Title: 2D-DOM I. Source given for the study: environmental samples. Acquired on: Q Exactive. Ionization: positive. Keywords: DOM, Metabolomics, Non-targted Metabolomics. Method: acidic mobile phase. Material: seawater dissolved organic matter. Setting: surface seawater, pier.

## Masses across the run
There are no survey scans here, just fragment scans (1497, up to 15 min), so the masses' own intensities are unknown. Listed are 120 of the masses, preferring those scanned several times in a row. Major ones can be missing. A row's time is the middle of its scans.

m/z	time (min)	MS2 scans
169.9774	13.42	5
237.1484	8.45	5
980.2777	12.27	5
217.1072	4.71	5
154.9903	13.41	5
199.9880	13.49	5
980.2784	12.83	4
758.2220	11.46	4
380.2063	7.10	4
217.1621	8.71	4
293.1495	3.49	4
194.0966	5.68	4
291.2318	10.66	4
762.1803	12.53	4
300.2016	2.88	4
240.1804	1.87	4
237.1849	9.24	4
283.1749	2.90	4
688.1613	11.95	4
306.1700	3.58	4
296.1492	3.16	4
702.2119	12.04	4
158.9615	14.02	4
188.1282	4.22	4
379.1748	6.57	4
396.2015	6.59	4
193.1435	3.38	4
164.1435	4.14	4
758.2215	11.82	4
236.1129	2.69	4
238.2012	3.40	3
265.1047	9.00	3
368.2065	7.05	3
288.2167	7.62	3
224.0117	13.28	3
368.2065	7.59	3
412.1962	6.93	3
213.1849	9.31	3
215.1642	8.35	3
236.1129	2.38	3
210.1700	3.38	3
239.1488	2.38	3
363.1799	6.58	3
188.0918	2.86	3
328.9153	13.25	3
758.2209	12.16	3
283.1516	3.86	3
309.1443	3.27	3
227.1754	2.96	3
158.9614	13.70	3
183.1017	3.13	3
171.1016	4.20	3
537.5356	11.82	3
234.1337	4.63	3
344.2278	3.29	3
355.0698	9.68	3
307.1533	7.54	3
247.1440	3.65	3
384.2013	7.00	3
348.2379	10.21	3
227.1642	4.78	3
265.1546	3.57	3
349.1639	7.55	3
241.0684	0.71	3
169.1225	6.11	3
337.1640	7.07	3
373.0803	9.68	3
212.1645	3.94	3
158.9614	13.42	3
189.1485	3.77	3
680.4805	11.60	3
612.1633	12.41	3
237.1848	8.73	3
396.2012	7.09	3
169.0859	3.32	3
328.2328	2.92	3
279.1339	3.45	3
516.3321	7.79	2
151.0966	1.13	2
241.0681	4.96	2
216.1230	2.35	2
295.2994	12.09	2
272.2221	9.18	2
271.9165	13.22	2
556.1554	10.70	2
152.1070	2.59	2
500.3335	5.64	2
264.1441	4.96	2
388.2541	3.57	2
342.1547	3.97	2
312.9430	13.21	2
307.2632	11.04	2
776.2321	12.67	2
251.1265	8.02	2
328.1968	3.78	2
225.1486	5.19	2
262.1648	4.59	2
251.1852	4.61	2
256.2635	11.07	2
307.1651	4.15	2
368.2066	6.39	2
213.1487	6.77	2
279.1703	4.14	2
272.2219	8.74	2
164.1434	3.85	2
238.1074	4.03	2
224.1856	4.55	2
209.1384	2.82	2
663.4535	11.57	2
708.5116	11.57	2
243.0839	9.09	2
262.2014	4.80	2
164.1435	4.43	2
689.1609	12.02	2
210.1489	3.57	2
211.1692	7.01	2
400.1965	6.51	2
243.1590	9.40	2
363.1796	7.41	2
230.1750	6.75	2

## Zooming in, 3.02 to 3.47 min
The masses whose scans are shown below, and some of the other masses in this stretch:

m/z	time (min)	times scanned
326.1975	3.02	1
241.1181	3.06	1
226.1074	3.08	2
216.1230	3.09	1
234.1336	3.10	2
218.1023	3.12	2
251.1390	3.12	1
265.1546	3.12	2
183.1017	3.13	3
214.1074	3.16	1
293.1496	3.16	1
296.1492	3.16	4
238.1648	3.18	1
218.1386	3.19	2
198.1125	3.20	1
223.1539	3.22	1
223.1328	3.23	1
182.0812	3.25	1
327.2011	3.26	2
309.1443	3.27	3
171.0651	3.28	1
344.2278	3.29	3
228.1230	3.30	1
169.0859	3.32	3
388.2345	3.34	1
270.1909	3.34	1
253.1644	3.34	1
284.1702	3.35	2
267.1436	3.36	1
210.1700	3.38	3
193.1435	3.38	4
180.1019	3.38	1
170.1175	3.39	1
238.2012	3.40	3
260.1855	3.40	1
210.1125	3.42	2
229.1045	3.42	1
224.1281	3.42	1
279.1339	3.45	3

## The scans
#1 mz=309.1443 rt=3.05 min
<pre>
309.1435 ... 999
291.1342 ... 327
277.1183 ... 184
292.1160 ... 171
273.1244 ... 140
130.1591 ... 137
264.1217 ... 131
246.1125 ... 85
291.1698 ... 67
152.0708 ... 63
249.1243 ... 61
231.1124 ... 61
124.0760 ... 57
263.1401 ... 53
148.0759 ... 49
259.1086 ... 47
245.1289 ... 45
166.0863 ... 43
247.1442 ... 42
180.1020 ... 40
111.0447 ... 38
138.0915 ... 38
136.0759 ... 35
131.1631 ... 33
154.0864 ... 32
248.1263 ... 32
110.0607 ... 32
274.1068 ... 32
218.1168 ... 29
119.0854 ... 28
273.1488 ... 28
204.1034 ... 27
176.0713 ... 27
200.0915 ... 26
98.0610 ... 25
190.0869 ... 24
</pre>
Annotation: Ion formula C15H21N2O5+; adduct and structure open. Estimated probability 0.97.
Peaks:
98.0610 C5H8NO+
110.0607 C6H8NO+ loss of C9H13NO4
111.0447 C6H7O2+ loss of C9H14N2O3
119.0854 C9H11+ loss of C6H10N2O5
124.0760 C7H10NO+ loss of C8H11NO4
136.0759 C8H10NO+ loss of C7H11NO4
138.0915 C8H12NO+ loss of C7H9NO4
148.0759 C9H10NO+ loss of C6H11NO4
152.0708 C8H10NO2+ loss of C7H11NO3
154.0864 C8H12NO2+ loss of C7H9NO3
166.0863 C9H12NO2+ loss of C6H9NO3
176.0713 C10H10NO2+ loss of C5H11NO3
180.1020 C10H14NO2+ loss of C5H7NO3
190.0869 C11H12NO2+ loss of C4H9NO3
200.0915 C9H14NO4+ loss of C6H7NO
231.1124 C13H15N2O2+ loss of C2H6O3
245.1289 C14H17N2O2+ loss of CH2O2 + H2O
246.1125 C14H16NO3+ loss of CH5NO2
247.1442 C14H19N2O2+ loss of CH2O3
249.1243 C13H17N2O3+ loss of C2H4O2
259.1086 C14H15N2O3+
263.1401 C14H19N2O3+ loss of CH2O2
273.1244 C15H17N2O3+ loss of 2 H2O
277.1183 C14H17N2O4+ loss of CH4O
291.1342 C15H19N2O4+ loss of H2O
309.1435 precursor

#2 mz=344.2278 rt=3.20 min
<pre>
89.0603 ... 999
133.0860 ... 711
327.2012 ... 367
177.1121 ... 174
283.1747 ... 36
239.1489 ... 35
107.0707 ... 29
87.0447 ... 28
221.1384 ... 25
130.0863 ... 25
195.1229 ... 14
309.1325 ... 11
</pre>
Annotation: C14H30O8, seen as [M+NH4]+; assigned to heptaethylene glycol, OCCOCCOCCOCCOCCOCCOCCO. Estimated probability 0.96. Likely class: Organooxygen compounds.
Peaks:
89.0603 C4H9O2+ (piece *CCOCCO)
133.0860 C6H13O3+ (piece *CCOCCOCCO)
177.1121 C8H17O4+ (piece *CCOCCOCCOCCO)
327.2012 C14H31O8+ loss of NH3
Possible structures for C14H30O8 [M+NH4]+ (probability):
heptaethylene glycol, OCCOCCOCCOCCOCCOCCOCCO, p=96%
not listed, p=4%

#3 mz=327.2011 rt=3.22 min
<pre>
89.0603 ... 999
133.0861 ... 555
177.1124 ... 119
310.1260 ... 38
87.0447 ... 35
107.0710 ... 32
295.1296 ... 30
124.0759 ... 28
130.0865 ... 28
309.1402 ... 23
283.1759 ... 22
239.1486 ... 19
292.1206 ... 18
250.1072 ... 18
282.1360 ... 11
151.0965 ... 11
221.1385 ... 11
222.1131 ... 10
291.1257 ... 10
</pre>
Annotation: Comes out with scan 2, and together they fit one molecule, C14H30O8, as [M+NH4]+ there and [M+H]+ here. The ion is then C14H31O8+.
Peaks:
89.0603 C4H9O2+
133.0861 C6H13O3+ loss of C8H18O5
177.1124 C8H17O4+ loss of C6H14O4

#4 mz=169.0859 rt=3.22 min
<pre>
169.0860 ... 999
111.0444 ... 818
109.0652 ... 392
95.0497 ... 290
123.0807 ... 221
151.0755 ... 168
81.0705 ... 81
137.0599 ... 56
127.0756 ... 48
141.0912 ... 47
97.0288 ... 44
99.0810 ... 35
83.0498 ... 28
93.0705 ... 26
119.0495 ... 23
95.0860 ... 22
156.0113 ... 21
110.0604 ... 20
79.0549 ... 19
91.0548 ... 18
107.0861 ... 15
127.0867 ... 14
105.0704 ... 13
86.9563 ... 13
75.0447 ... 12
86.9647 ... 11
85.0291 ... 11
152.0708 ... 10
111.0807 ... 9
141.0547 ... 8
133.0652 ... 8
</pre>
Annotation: C9H13O3+; most likely C9H12O3 as [M+H]+. No structure assigned. Estimated probability 0.84.
Peaks:
81.0705 C6H9+ loss of C3H4O3
95.0497 C6H7O+ loss of C3H6O2
97.0288 C5H5O2+ loss of C4H8O
99.0810 C6H11O+ loss of C3H2O2
109.0652 C7H9O+ loss of C2H4O2
111.0444 C6H7O2+ loss of C3H6O
123.0807 C8H11O+ loss of CH2O2
127.0756 C7H11O2+ loss of C2H2O
137.0599 C8H9O2+ loss of CH4O
141.0912 C8H13O2+ loss of CO
151.0755 C9H11O2+ loss of H2O
169.0860 precursor

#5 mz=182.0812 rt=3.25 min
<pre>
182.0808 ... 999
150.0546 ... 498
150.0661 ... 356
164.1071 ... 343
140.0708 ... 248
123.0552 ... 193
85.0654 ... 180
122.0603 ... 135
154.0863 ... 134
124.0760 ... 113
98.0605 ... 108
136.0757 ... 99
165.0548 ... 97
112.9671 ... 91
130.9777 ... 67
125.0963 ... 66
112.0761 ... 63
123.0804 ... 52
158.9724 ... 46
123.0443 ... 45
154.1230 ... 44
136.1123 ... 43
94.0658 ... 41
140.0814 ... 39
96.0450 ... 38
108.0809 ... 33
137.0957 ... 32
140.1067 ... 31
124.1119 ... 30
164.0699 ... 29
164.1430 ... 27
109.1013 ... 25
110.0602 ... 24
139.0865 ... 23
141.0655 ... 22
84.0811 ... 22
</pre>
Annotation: C9H12NO3+; most likely C9H11NO3 as [M+H]+. No structure assigned. Estimated probability 0.79.
Peaks:
84.0811 C5H10N+ loss of C4H2O3
85.0654 C5H9O+ loss of C4H3NO2
94.0658 C6H8N+ loss of C3H4O3
96.0450 C5H6NO+ loss of C4H6O2
98.0605 C5H8NO+ loss of C4H4O2
108.0809 C7H10N+ loss of C2H2O3
110.0602 C6H8NO+ loss of C3H4O2
112.0761 C6H10NO+ loss of C3H2O2
122.0603 C7H8NO+ loss of C2H4O2
123.0443 C7H7O2+ loss of C2H5NO
123.0804 C8H11O+ loss of CHNO2
124.0760 C7H10NO+ loss of C2H2O2
136.0757 C8H10NO+ loss of CH2O2
140.0708 C7H10NO2+ loss of C2H2O
150.0546 C8H8NO2+ loss of CH4O
154.0863 C8H12NO2+ loss of CO
165.0548 C9H9O3+ loss of NH3
182.0808 precursor

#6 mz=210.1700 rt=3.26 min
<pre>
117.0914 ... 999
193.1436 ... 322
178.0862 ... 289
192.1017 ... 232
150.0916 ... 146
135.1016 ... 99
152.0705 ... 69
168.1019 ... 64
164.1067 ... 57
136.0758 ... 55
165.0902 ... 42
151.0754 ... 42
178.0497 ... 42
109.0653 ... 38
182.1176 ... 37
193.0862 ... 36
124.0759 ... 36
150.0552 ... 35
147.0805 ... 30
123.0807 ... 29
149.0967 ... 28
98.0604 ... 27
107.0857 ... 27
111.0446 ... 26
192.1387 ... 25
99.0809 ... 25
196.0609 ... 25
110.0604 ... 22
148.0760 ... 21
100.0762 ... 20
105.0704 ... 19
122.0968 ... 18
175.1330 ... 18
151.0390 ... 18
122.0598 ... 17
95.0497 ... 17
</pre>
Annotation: C9H24NO4+; most likely C9H20O4 as [M+NH4]+. No structure assigned. Estimated probability 0.91. Likely class: Organooxygen compounds.
Peaks:
117.0914 C6H13O2+
135.1016 C6H15O3+ loss of C3H9NO
193.1436 C9H21O4+ loss of NH3

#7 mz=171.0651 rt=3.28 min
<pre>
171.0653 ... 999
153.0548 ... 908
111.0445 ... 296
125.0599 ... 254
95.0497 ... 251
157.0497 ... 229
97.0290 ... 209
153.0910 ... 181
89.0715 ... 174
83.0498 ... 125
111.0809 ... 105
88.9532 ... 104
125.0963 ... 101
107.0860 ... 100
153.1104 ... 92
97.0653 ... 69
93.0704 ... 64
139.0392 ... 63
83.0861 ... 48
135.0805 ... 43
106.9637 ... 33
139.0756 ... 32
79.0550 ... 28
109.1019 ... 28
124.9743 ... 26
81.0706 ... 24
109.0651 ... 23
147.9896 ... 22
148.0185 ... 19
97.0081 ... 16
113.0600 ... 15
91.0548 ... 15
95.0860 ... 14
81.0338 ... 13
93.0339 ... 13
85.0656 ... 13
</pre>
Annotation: Ion formula C8H11O4+; adduct and structure open. Estimated probability 1.00.
Peaks:
83.0498 C5H7O+ loss of C3H4O3
83.0861 C6H11+ loss of C2O4
93.0704 C7H9+ loss of CH2O4
95.0497 C6H7O+ loss of C2H4O3
97.0290 C5H5O2+ loss of C3H6O2
97.0653 C6H9O+ loss of C2H2O3
111.0445 C6H7O2+ loss of C2H4O2
125.0599 C7H9O2+ loss of CH2O2
139.0392 C7H7O3+ loss of CH4O
153.0548 C8H9O3+ loss of H2O
157.0497 C7H9O4+ loss of CH2
171.0653 precursor

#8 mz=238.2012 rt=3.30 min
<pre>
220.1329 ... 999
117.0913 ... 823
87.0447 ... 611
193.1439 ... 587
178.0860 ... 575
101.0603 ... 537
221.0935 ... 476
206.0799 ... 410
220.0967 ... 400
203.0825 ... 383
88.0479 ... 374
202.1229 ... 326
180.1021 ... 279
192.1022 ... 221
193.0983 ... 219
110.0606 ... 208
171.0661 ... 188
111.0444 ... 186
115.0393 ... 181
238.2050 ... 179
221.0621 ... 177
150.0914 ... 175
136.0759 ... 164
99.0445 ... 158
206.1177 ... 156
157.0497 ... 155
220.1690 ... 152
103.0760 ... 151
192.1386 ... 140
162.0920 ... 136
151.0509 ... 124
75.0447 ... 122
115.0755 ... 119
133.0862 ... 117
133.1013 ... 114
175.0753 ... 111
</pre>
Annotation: Tentative composition C11H28NO4+. This spectrum alone may not be enough to confirm it.

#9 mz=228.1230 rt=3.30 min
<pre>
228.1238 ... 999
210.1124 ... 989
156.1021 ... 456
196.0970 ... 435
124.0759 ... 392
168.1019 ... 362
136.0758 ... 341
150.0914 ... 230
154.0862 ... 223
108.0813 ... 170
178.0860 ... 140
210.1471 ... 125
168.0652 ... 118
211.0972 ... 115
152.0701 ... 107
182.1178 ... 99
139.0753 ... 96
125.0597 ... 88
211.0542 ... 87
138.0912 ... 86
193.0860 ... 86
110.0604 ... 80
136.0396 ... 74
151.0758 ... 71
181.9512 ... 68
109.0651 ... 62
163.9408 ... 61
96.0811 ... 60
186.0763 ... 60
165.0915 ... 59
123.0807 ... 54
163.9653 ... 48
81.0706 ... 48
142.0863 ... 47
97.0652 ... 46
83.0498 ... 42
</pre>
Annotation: C11H18NO4+; most likely C11H17NO4 as [M+H]+. No structure assigned. Estimated probability 0.84.
Peaks:
81.0706 C6H9+ loss of C5H9NO4
83.0498 C5H7O+ loss of C6H11NO3
96.0811 C6H10N+ loss of C5H8O4
97.0652 C6H9O+ loss of C5H9NO3
108.0813 C7H10N+ loss of C4H8O4
109.0651 C7H9O+ loss of C4H9NO3
110.0604 C6H8NO+ loss of C5H10O3
123.0807 C8H11O+ loss of C3H7NO3
124.0759 C7H10NO+ loss of C4H8O3
125.0597 C7H9O2+ loss of C4H9NO2
136.0758 C8H10NO+ loss of C3H8O3
138.0912 C8H12NO+ loss of C3H6O3
139.0753 C8H11O2+ loss of C3H7NO2
142.0863 C7H12NO2+ loss of C4H6O2
150.0914 C9H12NO+ loss of C2H6O3
151.0758 C9H11O2+ loss of C2H7NO2
152.0701 C8H10NO2+ loss of C3H8O2
154.0862 C8H12NO2+ loss of C3H6O2
156.1021 C8H14NO2+ loss of C3H4O2
165.0915 C10H13O2+ loss of CH5NO2
168.0652 C8H10NO3+ loss of C3H8O
168.1019 C9H14NO2+ loss of C2H4O2
178.0860 C10H12NO2+
182.1178 C10H16NO2+ loss of CH2O2
186.0763 C8H12NO4+ loss of C3H6
193.0860 C11H13O3+ loss of H2O + NH3
196.0970 C10H14NO3+ loss of CH4O
210.1124 C11H16NO3+ loss of H2O
211.0972 C11H15O4+ loss of NH3
228.1238 precursor

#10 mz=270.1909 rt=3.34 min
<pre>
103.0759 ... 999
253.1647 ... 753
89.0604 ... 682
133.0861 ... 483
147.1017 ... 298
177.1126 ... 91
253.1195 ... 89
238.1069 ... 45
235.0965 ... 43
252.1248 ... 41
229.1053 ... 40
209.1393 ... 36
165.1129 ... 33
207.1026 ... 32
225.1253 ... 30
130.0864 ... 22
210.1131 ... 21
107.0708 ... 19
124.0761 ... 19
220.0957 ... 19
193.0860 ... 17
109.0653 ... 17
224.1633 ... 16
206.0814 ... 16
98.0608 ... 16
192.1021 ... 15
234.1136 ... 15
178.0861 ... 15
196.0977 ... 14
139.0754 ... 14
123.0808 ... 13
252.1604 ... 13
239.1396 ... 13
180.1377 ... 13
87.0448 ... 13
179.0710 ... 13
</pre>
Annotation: C11H24O6, seen as [M+NH4]+; assigned to 2,5,8,11,14-Pentaoxahexadecan-16-ol, COCCOCCOCCOCCOCCO. Estimated probability 0.94.
Peaks:
89.0604 C4H9O2+
103.0759 C5H11O2+ (piece *CCOCCOC)
133.0861 C6H13O3+
147.1017 C7H15O3+ (piece *CCOCCOCCOC)
177.1126 C8H17O4+
253.1647 C11H25O6+ loss of NH3
Possible structures for C11H24O6 [M+NH4]+ (probability):
2,5,8,11,14-Pentaoxahexadecan-16-ol, COCCOCCOCCOCCOCCO, p=94%
not listed, p=6%

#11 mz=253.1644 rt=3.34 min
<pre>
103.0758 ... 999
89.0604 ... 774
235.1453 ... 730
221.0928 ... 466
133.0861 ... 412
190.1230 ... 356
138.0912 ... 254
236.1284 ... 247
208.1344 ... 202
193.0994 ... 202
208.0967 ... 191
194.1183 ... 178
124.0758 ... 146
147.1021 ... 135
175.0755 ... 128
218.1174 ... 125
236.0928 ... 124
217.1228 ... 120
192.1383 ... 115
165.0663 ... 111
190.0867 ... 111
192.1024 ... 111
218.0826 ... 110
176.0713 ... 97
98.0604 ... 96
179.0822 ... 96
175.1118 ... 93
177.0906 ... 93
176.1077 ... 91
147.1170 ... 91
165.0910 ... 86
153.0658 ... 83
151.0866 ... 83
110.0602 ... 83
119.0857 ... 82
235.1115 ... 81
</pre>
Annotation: Elutes with scan 10, and together they fit one molecule, C11H24O6, as [M+NH4]+ there and [M+H]+ here. Without that clue: By mass alone: 153.0658 C7H9N2O2+, 151.0866 C8H11N2O+, 147.1021 C7H15O3+, 133.0861 C6H13O3+, 124.0758 C7H10NO+, 110.0602 C6H8NO+, 103.0758 C5H11O2+, 98.0604 C5H8NO+, 89.0604 C4H9O2+.

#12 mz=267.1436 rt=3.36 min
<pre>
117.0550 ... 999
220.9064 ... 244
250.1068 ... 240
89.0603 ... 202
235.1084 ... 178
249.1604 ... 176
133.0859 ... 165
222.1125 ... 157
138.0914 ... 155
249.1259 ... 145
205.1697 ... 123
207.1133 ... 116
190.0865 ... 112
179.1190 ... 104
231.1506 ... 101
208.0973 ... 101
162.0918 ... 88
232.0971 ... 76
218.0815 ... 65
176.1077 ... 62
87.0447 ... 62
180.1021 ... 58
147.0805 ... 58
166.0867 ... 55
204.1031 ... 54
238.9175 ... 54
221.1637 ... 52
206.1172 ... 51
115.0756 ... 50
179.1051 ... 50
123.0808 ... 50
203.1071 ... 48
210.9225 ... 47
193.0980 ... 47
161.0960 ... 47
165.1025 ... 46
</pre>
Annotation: By mass alone: 138.0914 C8H12NO+, 133.0859 C6H13O3+, 117.0550 C5H9O3+, 115.0756 C6H11O2+, 89.0603 C4H9O2+, 87.0447 C4H7O2+.

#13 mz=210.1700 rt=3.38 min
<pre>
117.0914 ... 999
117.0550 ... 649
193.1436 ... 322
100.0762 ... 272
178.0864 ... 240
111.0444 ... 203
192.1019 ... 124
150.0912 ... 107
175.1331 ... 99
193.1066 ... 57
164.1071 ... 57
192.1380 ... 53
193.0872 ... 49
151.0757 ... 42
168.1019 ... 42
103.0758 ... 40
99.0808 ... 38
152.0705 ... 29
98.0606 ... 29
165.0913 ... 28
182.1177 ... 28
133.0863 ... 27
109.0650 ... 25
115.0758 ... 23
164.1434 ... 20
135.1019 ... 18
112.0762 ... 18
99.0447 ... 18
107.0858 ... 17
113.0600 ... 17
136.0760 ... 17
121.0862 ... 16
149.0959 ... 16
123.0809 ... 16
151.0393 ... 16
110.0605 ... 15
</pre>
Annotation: Ion formula C9H24NO4+; adduct and structure open. Estimated probability 0.98.
Peaks:
103.0758 C5H11O2+
117.0914 C6H13O2+
175.1331 C9H19O3+ loss of H2O + NH3
193.1436 C9H21O4+ loss of NH3

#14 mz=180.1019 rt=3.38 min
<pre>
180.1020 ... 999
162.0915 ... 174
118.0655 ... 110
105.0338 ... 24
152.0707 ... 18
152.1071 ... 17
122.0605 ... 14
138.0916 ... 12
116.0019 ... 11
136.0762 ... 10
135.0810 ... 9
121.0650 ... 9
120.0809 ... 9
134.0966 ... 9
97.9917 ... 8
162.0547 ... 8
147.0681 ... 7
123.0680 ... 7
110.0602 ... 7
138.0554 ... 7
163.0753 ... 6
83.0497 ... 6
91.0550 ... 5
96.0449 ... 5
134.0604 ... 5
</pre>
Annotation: C10H14NO2+; most likely C10H13NO2 as [M+H]+. No structure assigned. Estimated probability 0.75.
Peaks:
105.0338 C7H5O+ loss of C3H9NO
118.0655 C8H8N+ loss of C2H6O2
120.0809 C8H10N+ loss of C2H4O2
121.0650 C8H9O+ loss of C2H5NO
122.0605 C7H8NO+ loss of C3H6O
134.0966 C9H12N+ loss of CH2O2
135.0810 C9H11O+ loss of CH3NO
136.0762 C8H10NO+ loss of C2H4O
138.0916 C8H12NO+ loss of C2H2O
152.0707 C8H10NO2+ loss of C2H4
152.1071 C9H14NO+ loss of CO
162.0915 C10H12NO+ loss of H2O
180.1020 precursor

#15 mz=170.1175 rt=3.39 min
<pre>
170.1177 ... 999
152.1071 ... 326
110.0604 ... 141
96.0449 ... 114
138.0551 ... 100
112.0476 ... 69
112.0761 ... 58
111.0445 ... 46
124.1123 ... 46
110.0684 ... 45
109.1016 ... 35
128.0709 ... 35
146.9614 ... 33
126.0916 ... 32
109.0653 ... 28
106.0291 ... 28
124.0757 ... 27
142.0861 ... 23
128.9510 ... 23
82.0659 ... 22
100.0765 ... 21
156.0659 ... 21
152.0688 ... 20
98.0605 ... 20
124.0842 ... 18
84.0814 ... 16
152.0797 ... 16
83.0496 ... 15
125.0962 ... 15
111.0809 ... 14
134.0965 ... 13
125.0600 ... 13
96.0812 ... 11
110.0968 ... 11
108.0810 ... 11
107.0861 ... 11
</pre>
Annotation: C9H16NO2+; most likely C9H15NO2 as [M+H]+. No structure assigned. Estimated probability 0.84.
Peaks:
82.0659 C5H8N+ loss of C4H8O2
83.0496 C5H7O+ loss of C4H9NO
84.0814 C5H10N+ loss of C4H6O2
96.0449 C5H6NO+ loss of C4H10O
98.0605 C5H8NO+ loss of C4H8O
100.0765 C5H10NO+ loss of C4H6O
109.0653 C7H9O+ loss of C2H7NO
109.1016 C8H13+ loss of CH3NO2
110.0604 C6H8NO+ loss of C3H8O
111.0445 C6H7O2+ loss of C3H9N
111.0809 C7H11O+ loss of C2H5NO
112.0761 C6H10NO+ loss of C3H6O
124.0757 C7H10NO+ loss of C2H6O
124.1123 C8H14N+ loss of CH2O2
125.0600 C7H9O2+ loss of C2H7N
125.0962 C8H13O+ loss of CH3NO
126.0916 C7H12NO+ loss of C2H4O
128.0709 C6H10NO2+ loss of C3H6
134.0965 C9H12N+ loss of 2 H2O
142.0861 C7H12NO2+ loss of C2H4
152.1071 C9H14NO+ loss of H2O
170.1177 precursor

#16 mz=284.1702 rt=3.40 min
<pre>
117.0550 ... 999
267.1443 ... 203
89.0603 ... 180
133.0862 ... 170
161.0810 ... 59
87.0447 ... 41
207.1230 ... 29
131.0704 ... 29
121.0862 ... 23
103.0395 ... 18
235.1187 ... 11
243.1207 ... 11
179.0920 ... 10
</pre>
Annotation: Tentatively COC(=O)COCCOCCOCCOCCO (C11H22O7, [M+NH4]+). Estimated probability 0.69. Likely class: Carboxylic acids and derivatives.
Peaks:
87.0447 C4H7O2+
89.0603 C4H9O2+ loss of C7H17NO5
117.0550 C5H9O3+
133.0862 C6H13O3+ loss of C5H13NO4
267.1443 C11H23O7+ loss of NH3
Possible structures for C11H22O7 [M+NH4]+ (probability):
COC(=O)COCCOCCOCCOCCO, p=69%
not listed, p=31%

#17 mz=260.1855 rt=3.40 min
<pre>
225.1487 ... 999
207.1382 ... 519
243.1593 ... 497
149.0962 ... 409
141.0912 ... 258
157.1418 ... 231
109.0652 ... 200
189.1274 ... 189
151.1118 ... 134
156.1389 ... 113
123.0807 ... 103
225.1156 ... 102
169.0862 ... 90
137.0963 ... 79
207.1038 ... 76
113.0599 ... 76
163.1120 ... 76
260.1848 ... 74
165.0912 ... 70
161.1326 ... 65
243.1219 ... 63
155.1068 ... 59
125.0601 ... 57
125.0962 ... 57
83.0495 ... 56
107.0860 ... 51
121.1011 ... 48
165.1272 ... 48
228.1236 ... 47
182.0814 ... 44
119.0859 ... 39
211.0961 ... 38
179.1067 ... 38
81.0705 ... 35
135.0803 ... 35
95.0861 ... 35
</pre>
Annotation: Ion formula C13H26NO4+; adduct and structure open. Estimated probability 1.00.
Peaks:
83.0495 C5H7O+ loss of C8H19NO3
107.0860 C8H11+
109.0652 C7H9O+
113.0599 C6H9O2+ loss of C7H17NO2
121.1011 C9H13+
123.0807 C8H11O+
125.0601 C7H9O2+
125.0962 C8H13O+ loss of C5H13NO3
137.0963 C9H13O+
141.0912 C8H13O2+ loss of C5H13NO2
149.0962 C10H13O+
151.1118 C10H15O+
155.1068 C9H15O2+ loss of C4H11NO2
156.1389 C9H18NO+ loss of C4H8O3
161.1326 C12H17+
163.1120 C11H15O+
165.0912 C10H13O2+
165.1272 C11H17O+
189.1274 C13H17O+
207.1382 C13H19O2+ loss of 2 H2O + NH3
225.1487 C13H21O3+ loss of H2O + NH3
243.1593 C13H23O4+ loss of NH3
260.1848 precursor

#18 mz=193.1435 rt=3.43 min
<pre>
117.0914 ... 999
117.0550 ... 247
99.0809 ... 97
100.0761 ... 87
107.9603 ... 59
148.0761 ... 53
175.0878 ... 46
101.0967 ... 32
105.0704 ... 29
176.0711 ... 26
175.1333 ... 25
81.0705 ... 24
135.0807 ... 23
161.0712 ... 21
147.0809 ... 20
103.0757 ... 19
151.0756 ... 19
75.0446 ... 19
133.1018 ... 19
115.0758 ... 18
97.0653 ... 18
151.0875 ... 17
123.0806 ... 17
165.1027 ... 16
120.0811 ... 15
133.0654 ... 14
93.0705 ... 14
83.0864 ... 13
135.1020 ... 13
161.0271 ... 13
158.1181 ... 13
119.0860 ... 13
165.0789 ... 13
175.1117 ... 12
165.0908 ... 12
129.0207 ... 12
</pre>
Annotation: Elutes with scan 6, and together they fit one molecule, C9H20O4, as [M+NH4]+ there and [M+H]+ here. That would make the ion C9H21O4+.
Peaks:
99.0809 C6H11O+
117.0914 C6H13O2+ loss of C3H8O2

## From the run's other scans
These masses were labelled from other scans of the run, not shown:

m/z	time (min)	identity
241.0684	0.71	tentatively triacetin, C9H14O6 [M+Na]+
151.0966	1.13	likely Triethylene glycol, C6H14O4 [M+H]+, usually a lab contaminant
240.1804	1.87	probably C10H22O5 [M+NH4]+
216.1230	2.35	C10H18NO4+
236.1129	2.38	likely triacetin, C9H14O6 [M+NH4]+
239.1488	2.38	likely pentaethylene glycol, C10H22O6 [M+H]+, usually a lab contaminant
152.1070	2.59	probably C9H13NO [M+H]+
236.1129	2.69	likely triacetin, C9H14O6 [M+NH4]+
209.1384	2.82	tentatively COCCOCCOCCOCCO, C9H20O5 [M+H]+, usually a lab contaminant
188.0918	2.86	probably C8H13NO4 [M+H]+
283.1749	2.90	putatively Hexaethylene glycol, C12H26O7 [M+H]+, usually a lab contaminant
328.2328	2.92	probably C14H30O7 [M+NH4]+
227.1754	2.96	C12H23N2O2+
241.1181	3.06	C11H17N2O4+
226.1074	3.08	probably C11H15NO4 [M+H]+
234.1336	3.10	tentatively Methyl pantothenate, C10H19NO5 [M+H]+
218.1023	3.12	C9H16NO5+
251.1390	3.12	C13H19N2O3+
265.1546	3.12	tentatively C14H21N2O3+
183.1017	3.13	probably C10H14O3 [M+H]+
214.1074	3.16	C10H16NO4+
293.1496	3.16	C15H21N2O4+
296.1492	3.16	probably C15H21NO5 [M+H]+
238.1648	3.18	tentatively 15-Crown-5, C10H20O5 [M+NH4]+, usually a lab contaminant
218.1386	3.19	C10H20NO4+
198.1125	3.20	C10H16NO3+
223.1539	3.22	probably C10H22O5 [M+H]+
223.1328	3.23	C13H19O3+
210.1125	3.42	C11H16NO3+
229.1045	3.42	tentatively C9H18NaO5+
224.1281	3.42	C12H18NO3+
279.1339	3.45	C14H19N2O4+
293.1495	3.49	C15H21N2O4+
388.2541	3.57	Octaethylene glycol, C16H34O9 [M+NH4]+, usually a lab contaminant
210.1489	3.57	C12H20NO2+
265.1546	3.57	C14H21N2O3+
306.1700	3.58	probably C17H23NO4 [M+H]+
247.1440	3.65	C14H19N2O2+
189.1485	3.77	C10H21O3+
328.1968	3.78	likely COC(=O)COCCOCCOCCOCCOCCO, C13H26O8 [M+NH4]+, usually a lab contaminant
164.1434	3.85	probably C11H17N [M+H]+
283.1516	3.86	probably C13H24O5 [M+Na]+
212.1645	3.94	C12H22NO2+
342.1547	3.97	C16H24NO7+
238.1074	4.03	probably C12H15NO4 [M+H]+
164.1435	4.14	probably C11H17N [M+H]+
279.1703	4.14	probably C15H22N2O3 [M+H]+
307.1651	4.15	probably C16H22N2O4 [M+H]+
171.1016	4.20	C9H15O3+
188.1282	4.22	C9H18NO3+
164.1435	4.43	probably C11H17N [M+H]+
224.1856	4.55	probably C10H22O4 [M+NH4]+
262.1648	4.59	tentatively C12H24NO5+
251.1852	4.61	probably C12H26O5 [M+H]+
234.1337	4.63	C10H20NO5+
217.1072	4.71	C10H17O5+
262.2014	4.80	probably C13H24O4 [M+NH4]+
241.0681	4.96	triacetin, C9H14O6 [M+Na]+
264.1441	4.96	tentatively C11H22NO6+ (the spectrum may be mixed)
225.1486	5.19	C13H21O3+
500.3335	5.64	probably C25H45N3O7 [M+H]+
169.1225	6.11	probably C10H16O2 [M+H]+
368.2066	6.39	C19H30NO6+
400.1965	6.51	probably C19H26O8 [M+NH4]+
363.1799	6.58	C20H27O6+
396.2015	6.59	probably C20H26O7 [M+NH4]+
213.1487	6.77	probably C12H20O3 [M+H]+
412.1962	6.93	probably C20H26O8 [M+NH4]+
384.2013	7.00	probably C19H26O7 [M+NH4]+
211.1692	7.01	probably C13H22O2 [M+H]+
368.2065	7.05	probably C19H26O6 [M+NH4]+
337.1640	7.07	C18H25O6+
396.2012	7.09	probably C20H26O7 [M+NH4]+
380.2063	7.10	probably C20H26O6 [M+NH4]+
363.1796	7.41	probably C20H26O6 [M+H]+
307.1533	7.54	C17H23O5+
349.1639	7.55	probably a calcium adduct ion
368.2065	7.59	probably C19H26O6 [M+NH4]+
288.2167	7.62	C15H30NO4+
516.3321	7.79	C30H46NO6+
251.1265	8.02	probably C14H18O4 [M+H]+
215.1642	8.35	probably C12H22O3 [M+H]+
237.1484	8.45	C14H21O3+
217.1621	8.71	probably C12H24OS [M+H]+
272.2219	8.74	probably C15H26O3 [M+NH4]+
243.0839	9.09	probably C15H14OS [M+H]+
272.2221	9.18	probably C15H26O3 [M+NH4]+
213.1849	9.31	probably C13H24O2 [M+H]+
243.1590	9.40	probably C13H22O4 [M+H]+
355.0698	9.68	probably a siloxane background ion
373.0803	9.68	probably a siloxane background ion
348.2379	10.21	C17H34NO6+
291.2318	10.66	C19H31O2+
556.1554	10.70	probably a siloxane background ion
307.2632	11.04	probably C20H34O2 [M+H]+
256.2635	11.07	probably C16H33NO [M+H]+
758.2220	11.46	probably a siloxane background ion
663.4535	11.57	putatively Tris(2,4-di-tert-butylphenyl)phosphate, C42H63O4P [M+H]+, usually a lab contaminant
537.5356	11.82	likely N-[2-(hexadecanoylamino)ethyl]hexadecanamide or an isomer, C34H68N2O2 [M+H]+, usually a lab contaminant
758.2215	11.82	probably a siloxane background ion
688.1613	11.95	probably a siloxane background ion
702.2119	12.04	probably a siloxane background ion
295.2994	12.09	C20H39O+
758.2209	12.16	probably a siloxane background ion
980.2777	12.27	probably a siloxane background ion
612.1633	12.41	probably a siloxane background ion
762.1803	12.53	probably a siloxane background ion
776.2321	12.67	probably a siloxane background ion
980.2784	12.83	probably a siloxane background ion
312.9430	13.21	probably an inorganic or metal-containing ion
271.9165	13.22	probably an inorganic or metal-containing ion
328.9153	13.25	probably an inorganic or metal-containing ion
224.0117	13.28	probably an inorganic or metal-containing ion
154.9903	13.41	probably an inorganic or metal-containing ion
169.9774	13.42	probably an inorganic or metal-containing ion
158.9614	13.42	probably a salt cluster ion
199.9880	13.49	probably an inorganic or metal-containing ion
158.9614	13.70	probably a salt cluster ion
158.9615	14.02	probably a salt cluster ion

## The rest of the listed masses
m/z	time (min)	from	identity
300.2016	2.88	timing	probably [M+NH4]+ of the molecule that gives 283.1749 (putatively Hexaethylene glycol), usually a lab contaminant
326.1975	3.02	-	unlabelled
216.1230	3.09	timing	probably [M+H-H2O]+ of the molecule that gives 234.1336 (tentatively Methyl pantothenate)
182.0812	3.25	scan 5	probably C9H11NO3 [M+H]+
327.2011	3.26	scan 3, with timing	probably [M+H]+ of the molecule that gives 344.2278 (heptaethylene glycol), usually a lab contaminant
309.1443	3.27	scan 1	C15H21N2O5+
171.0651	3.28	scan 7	C8H11O4+
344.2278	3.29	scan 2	heptaethylene glycol, C14H30O8 [M+NH4]+, usually a lab contaminant
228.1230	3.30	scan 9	probably C11H17NO4 [M+H]+
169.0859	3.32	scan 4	probably C9H12O3 [M+H]+
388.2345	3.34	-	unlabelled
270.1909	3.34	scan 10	2,5,8,11,14-Pentaoxahexadecan-16-ol, C11H24O6 [M+NH4]+, usually a lab contaminant
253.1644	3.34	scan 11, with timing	probably [M+H]+ of the molecule that gives 270.1909 (2,5,8,11,14-Pentaoxahexadecan-16-ol), usually a lab contaminant
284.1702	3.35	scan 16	tentatively COC(=O)COCCOCCOCCOCCO, C11H22O7 [M+NH4]+, usually a lab contaminant
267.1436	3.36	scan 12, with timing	probably [M+H]+ of the molecule that gives 284.1702 (tentatively COC(=O)COCCOCCOCCOCCO), usually a lab contaminant
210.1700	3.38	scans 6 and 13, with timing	probably [M+NH4]+ of the molecule that gives 193.1435 (C9H20O4)
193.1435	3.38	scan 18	probably C9H20O4 [M+H]+
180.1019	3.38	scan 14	probably C10H13NO2 [M+H]+
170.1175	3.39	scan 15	probably C9H15NO2 [M+H]+
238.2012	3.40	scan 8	tentatively C11H28NO4+
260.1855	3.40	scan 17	C13H26NO4+
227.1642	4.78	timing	probably [M+H-H2O]+ of the molecule that gives 262.2014 (C13H24O4)
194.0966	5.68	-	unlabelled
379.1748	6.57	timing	probably [M+H]+ of the molecule that gives 396.2015 (C20H26O7)
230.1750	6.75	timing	probably [M+NH4]+ of the molecule that gives 213.1487 (C12H20O3)
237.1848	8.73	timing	probably [M+H-H2O]+ of the molecule that gives 272.2219 (C15H26O3)
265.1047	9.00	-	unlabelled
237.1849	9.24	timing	probably [M+H-H2O]+ of the molecule that gives 272.2221 (C15H26O3)
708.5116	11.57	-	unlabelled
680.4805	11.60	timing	probably [M+NH4]+ of the molecule that gives 663.4535 (putatively Tris(2,4-di-tert-butylphenyl)phosphate), usually a lab contaminant
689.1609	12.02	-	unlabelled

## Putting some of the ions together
- At 2.90 min, 2 masses probably come from one molecule, putatively Hexaethylene glycol (C12H26O7), usually a lab contaminant: 283.1749 [M+H]+ and 300.2016 [M+NH4]+.
- At 3.10 min, 2 masses probably come from one molecule, tentatively Methyl pantothenate (C10H19NO5): 234.1336 [M+H]+ and 216.1230 [M+H-H2O]+.
- At 3.29 min, 2 masses probably come from one molecule, heptaethylene glycol (C14H30O8), usually a lab contaminant: 344.2278 [M+NH4]+ and 327.2011 [M+H]+.
- At 3.34 min, 2 masses probably come from one molecule, 2,5,8,11,14-Pentaoxahexadecan-16-ol (C11H24O6), usually a lab contaminant: 270.1909 [M+NH4]+ and 253.1644 [M+H]+.
- At 3.35 min, 2 masses probably come from one molecule, tentatively COC(=O)COCCOCCOCCOCCO (C11H22O7), usually a lab contaminant: 284.1702 [M+NH4]+ and 267.1436 [M+H]+.
- At 3.38 min, 2 masses probably come from one molecule, C9H20O4: 193.1435 [M+H]+ and 210.1700 [M+NH4]+.
- At 4.80 min, 2 masses probably come from one molecule, C13H24O4: 262.2014 [M+NH4]+ and 227.1642 [M+H-H2O]+.
- At 6.59 min, 2 masses probably come from one molecule, C20H26O7: 396.2015 [M+NH4]+ and 379.1748 [M+H]+.
- At 6.77 min, 2 masses probably come from one molecule, C12H20O3: 213.1487 [M+H]+ and 230.1750 [M+NH4]+.
- At 8.74 min, 2 masses probably come from one molecule, C15H26O3: 272.2219 [M+NH4]+ and 237.1848 [M+H-H2O]+.
- At 9.18 min, 2 masses probably come from one molecule, C15H26O3: 272.2221 [M+NH4]+ and 237.1849 [M+H-H2O]+.
- At 11.57 min, 2 masses probably come from one molecule, putatively Tris(2,4-di-tert-butylphenyl)phosphate (C42H63O4P), usually a lab contaminant: 663.4535 [M+H]+ and 680.4805 [M+NH4]+.